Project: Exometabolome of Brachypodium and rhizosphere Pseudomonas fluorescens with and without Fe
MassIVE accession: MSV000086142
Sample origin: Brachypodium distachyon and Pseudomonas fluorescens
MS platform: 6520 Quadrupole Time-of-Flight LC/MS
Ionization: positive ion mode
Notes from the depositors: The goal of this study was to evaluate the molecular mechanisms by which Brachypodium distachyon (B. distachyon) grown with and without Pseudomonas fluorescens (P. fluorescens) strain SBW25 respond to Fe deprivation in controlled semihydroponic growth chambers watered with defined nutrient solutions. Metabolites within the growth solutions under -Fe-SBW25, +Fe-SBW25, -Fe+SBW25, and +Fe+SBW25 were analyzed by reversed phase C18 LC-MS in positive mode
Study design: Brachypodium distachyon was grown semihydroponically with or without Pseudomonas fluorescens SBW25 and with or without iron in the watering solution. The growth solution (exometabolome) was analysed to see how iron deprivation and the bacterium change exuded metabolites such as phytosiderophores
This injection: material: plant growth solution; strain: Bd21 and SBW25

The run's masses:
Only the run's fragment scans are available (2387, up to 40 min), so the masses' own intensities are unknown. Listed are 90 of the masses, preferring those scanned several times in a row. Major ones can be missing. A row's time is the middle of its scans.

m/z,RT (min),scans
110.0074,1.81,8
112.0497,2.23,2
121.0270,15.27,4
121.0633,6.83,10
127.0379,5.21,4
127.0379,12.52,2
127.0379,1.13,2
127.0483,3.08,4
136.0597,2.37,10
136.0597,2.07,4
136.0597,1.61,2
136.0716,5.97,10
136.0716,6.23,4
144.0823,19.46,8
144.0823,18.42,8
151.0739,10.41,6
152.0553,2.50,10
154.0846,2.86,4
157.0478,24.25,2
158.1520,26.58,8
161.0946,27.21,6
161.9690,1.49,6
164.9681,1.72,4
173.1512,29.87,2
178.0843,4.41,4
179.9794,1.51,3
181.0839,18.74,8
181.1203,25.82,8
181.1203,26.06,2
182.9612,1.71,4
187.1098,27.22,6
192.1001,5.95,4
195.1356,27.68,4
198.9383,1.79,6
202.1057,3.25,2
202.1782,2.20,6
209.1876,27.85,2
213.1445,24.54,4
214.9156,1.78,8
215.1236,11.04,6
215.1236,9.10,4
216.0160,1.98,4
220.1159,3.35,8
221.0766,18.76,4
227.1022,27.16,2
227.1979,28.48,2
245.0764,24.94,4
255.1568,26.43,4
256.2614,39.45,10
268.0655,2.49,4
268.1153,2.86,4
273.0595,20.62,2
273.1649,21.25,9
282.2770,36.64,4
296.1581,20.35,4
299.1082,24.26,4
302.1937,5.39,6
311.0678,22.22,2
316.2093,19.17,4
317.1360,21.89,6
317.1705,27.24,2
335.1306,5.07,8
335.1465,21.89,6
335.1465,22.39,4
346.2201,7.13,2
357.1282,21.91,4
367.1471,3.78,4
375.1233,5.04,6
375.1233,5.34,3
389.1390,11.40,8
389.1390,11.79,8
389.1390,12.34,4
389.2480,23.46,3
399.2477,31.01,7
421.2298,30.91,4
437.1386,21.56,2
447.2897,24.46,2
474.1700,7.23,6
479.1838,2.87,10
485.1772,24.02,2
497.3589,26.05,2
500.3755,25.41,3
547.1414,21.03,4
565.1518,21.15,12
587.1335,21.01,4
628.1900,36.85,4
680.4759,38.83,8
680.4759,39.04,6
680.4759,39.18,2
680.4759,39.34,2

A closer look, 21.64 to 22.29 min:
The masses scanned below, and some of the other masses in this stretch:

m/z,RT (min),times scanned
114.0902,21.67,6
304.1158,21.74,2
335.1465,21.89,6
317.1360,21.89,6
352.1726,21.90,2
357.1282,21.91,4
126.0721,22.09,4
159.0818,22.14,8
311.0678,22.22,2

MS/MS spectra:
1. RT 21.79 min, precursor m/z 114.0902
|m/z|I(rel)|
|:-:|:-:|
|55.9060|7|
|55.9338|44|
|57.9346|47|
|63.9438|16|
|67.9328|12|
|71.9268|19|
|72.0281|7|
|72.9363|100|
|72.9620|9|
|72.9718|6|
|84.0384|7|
Reads as inorganic or metal-containing ion. Estimated probability 0.80.

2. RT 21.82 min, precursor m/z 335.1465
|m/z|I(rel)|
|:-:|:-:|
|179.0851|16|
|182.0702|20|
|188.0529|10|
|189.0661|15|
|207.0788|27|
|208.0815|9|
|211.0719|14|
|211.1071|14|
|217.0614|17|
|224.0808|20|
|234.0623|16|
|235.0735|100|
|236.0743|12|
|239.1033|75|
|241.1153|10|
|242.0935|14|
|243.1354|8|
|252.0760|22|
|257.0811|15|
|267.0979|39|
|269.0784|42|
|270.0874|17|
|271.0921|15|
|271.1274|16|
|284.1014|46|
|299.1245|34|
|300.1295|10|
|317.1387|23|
Likely formula C18H22O6 ([M+H]+, ion C18H23O6+). Estimated probability 0.80.
Possible structures for C18H22O6 [M+H]+ (probability): 13% COc1cc(CCO)cc(-c2cc(CCO)cc(OC)c2O)c1O; 87% other
Peaks: 179.0851 C14H11+; 182.0702 C13H10O+•; 207.0788 C15H11O+; 224.0808 C15H12O2+•; 235.0735 C16H11O2+; 239.1033 C16H15O2+; 243.1354 C16H19O2+ (loss of C2H4O4); 252.0760 C16H12O3+•; 267.0979 C17H15O3+; 269.0784 C16H13O4+; 270.0874 C16H14O4+•; 284.1014 C17H16O4+•; 299.1245 C18H19O4+ (loss of 2 H2O)

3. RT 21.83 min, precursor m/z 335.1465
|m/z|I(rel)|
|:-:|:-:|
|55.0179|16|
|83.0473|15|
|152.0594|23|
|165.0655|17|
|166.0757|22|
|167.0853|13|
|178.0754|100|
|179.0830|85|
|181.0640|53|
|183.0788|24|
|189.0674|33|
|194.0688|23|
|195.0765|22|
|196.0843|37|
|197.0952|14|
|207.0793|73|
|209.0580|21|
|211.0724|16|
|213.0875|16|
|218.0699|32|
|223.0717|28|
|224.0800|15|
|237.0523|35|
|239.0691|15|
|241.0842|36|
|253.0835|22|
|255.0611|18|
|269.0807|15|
Best ion formula, uncertain: C18H23O6+. Estimated probability 0.69.
Peaks: 55.0179 C3H3O+; 166.0757 C13H10+•; 178.0754 C14H10+•; 179.0830 C14H11+; 181.0640 C13H9O+; 183.0788 C13H11O+ (loss of C5H12O5); 189.0674 C15H9+; 197.0952 C14H13O+ (loss of C4H10O5); 207.0793 C15H11O+; 218.0699 C16H10O+•; 224.0800 C15H12O2+•; 237.0523 C15H9O3+; 239.0691 C15H11O3+; 241.0842 C15H13O3+; 253.0835 C16H13O3+

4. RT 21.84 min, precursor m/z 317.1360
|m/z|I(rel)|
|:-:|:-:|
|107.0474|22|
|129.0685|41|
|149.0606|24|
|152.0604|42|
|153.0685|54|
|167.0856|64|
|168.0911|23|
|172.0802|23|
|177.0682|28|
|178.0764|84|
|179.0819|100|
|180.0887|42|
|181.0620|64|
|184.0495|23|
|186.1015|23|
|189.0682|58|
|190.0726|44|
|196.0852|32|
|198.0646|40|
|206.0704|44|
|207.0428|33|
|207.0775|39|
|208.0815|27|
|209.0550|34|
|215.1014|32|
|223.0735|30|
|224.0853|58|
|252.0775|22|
Fragments with one fitting formula: 129.0685 C10H9+. Formula: undetermined. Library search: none.

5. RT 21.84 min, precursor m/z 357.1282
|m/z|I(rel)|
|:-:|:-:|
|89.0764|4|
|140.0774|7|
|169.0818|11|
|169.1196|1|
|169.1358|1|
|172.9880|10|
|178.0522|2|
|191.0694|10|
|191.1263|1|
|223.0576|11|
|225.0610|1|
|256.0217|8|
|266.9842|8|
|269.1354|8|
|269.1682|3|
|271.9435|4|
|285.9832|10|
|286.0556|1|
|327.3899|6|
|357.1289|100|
Comes out with scan 2, and together they fit one molecule, C18H22O6, as [M+H]+ there and [M+Na]+ here. The ion is then C18H22NaO6+.

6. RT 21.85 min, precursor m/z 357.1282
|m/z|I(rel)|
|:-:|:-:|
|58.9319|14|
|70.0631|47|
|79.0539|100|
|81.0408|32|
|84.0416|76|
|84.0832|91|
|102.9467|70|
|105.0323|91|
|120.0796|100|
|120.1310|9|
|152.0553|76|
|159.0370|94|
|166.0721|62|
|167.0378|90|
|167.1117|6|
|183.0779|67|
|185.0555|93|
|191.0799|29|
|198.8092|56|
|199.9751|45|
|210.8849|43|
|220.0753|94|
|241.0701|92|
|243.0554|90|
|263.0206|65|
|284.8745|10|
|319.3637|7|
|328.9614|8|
Comes out with scan 2, and the two masses fit one molecule, C18H22O6, as [M+H]+ there and [M+Na]+ here. Going by this scan only: Fragments with one fitting formula: 120.0796 C8H10N+, 79.0539 C6H7+. Often a marker: 120.0796 (phenylalanine immonium); isomers are possible. Formula: undetermined. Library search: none.

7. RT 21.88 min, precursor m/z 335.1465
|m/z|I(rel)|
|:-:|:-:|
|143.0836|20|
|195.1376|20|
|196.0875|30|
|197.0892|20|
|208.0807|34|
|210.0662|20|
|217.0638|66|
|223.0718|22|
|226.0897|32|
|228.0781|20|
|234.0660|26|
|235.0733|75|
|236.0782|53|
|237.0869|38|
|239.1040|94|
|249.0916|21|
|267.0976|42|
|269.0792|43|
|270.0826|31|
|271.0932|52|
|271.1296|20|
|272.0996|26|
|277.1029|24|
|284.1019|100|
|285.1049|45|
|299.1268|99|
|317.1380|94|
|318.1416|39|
Likely formula C18H22O6 ([M+H]+, ion C18H23O6+). Estimated probability 0.98.
Possible structures for C18H22O6 [M+H]+ (probability): 30% COc1cc(CCO)cc(-c2cc(CCO)cc(OC)c2O)c1O; 11% COc1cc(CCc2cc(CO)c(O)c(OC)c2)cc(CO)c1O; 7% COc1cc(C(C)O)cc(-c2cc(C(C)O)cc(OC)c2O)c1O; 52% other
Peaks: 143.0836 C11H11+ (loss of C7H12O6); 195.1376 C12H19O2+ (loss of C6H4O4); 196.0875 C14H12O+•; 217.0638 C16H9O+; 234.0660 C16H10O2+•; 235.0733 C16H11O2+; 239.1040 C16H15O2+; 267.0976 C17H15O3+; 269.0792 C16H13O4+; 271.0932 C16H15O4+; 271.1296 C17H19O3+ (loss of CH2O2 + H2O); 277.1029 C15H17O5+ (loss of C3H6O); 284.1019 C17H16O4+•; 299.1268 C18H19O4+ (loss of 2 H2O)

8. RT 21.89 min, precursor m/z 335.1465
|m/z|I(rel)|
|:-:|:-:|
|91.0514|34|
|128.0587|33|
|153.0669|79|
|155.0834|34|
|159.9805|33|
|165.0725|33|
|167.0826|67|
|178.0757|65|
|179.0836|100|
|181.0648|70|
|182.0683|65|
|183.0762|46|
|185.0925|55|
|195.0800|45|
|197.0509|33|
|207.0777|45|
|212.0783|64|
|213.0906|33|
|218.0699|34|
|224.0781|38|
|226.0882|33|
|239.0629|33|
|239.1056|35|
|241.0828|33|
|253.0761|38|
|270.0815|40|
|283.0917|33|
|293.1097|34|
Best ion formula, uncertain: C18H23O6+. Much of the strong signal is not assigned to this ion.

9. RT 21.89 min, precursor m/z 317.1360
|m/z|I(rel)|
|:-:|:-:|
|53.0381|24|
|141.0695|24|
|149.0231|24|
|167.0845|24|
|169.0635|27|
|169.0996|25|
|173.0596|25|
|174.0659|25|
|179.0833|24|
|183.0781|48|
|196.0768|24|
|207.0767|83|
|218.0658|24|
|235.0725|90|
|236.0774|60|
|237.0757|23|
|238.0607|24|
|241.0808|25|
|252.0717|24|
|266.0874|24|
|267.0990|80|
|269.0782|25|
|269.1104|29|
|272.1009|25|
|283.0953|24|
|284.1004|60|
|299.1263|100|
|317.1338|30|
Likely formula C18H20O5 ([M+H]+, ion C18H21O5+). Estimated probability 0.92.
Peaks: 53.0381 C4H5+; 141.0695 C11H9+ (loss of C7H12O5); 149.0231 C8H5O3+ (loss of C10H16O2); 167.0845 C13H11+ (loss of C5H10O5); 169.0635 C12H9O+ (loss of C6H12O4); 169.0996 C13H13+ (loss of C5H8O5); 174.0659 C11H10O2+•; 179.0833 C14H11+ (loss of C4H10O5); 183.0781 C13H11O+ (loss of C5H10O4); 235.0725 C16H11O2+; 238.0607 C15H10O3+•; 267.0990 C17H15O3+; 269.0782 C16H13O4+; 272.1009 C16H16O4+•; 283.0953 C17H15O4+; 284.1004 C17H16O4+•; 299.1263 C18H19O4+ (loss of H2O); 317.1338 precursor

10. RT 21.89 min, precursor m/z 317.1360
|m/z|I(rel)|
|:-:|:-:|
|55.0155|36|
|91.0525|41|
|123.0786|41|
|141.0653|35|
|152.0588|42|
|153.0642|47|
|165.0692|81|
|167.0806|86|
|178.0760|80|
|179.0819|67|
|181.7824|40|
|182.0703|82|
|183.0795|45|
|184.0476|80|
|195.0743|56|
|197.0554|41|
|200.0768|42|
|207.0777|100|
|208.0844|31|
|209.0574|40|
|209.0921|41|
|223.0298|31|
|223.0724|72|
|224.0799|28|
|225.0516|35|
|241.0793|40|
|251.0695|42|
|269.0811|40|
Likely formula C18H20O5 ([M+H]+, ion C18H21O5+). Much of the strong signal is not assigned to this ion.

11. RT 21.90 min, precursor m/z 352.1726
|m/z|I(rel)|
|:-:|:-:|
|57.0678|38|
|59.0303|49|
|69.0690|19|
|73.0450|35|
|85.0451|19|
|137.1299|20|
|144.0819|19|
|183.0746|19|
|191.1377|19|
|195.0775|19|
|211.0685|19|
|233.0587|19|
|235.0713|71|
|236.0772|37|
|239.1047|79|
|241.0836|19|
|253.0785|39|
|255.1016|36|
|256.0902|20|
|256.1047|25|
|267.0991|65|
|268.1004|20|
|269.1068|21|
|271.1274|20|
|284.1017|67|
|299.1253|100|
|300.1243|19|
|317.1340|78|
Best ion formula, uncertain: C18H26NO6+. This scan alone may not settle the call. Much of the strong signal is not assigned to this ion.

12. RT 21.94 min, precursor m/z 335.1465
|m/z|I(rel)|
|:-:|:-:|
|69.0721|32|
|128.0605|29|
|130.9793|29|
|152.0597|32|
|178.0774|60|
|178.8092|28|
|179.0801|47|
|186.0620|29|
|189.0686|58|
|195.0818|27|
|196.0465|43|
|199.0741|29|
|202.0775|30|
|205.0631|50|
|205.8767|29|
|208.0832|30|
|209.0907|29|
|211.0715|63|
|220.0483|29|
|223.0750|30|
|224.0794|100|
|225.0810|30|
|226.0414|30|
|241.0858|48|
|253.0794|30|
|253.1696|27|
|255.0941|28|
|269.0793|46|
Best ion formula, uncertain: C18H23O6+. Much of the strong signal is not assigned to this ion.

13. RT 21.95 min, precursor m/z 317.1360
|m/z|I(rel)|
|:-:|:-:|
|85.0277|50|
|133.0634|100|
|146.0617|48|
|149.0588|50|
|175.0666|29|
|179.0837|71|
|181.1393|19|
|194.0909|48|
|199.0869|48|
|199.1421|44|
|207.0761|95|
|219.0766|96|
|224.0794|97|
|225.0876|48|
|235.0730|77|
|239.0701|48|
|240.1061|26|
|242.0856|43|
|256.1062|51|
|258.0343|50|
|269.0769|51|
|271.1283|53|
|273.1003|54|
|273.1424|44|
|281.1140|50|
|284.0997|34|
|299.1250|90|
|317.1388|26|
Likely formula C18H20O5 ([M+H]+, ion C18H21O5+).

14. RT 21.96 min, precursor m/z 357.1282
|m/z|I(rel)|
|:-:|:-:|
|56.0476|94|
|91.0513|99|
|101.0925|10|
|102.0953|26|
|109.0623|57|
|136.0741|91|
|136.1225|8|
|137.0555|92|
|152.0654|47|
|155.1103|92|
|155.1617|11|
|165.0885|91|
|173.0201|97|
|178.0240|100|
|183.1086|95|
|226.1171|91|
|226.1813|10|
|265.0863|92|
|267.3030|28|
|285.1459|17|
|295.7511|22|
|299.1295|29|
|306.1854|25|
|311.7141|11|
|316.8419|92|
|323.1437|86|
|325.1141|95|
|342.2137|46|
Comes out with scan 2, and the two masses fit one molecule, C18H22O6, as [M+H]+ there and [M+Na]+ here. The ion is then C18H22NaO6+.

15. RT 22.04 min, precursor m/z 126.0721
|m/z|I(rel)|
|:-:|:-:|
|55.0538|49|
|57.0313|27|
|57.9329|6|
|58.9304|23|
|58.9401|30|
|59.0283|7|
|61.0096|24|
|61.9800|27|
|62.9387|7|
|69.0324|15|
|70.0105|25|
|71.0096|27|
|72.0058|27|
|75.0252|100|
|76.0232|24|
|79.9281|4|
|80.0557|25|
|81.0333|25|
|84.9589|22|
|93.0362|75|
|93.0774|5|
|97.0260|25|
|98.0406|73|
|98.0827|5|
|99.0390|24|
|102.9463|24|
Reads as inorganic or metal-containing ion. This scan alone may not settle the call. Estimated probability 0.53.

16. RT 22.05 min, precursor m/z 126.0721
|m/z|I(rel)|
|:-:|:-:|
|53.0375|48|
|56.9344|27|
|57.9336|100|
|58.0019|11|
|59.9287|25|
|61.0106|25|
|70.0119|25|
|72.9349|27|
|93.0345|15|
Reads as inorganic or metal-containing ion. This scan alone may not settle the call. Estimated probability 0.66.

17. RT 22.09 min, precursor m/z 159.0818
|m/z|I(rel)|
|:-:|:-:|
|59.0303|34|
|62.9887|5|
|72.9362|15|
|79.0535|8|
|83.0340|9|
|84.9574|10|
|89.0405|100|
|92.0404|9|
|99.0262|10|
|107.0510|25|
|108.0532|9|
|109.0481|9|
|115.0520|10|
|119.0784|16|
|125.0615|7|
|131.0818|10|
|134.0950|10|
Formula: undetermined. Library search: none.

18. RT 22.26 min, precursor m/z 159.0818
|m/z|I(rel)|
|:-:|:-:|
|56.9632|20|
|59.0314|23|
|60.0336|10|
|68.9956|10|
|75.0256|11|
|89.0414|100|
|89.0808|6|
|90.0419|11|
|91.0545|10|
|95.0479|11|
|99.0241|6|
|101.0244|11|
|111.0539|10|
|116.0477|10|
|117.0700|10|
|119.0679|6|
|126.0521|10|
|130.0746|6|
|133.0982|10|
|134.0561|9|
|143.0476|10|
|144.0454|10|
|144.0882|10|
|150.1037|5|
Fragments with one fitting formula: 91.0545 C7H7+. Formula candidates: C8H15OS+, score 0.08. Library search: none.

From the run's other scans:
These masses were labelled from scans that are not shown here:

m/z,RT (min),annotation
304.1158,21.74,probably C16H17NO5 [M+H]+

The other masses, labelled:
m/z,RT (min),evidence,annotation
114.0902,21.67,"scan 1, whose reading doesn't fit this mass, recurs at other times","unknown (perhaps background, or a peak's tail)"
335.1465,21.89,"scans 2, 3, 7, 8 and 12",probably C18H22O6 [M+H]+
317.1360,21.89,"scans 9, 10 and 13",probably C18H20O5 [M+H]+
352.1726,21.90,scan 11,tentatively C18H26NO6+ (the spectrum may be mixed)
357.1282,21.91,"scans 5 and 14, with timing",probably [M+Na]+ of the molecule that gives 335.1465 (C18H22O6)
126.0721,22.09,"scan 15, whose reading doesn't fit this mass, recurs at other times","unknown (perhaps background, or a peak's tail)"
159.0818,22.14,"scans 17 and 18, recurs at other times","unknown (perhaps background, or a peak's tail)"
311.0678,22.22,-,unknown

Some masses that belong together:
- At 21.89 min, 2 masses probably come from one molecule, C18H22O6: 335.1465 [M+H]+ and 357.1282 [M+Na]+.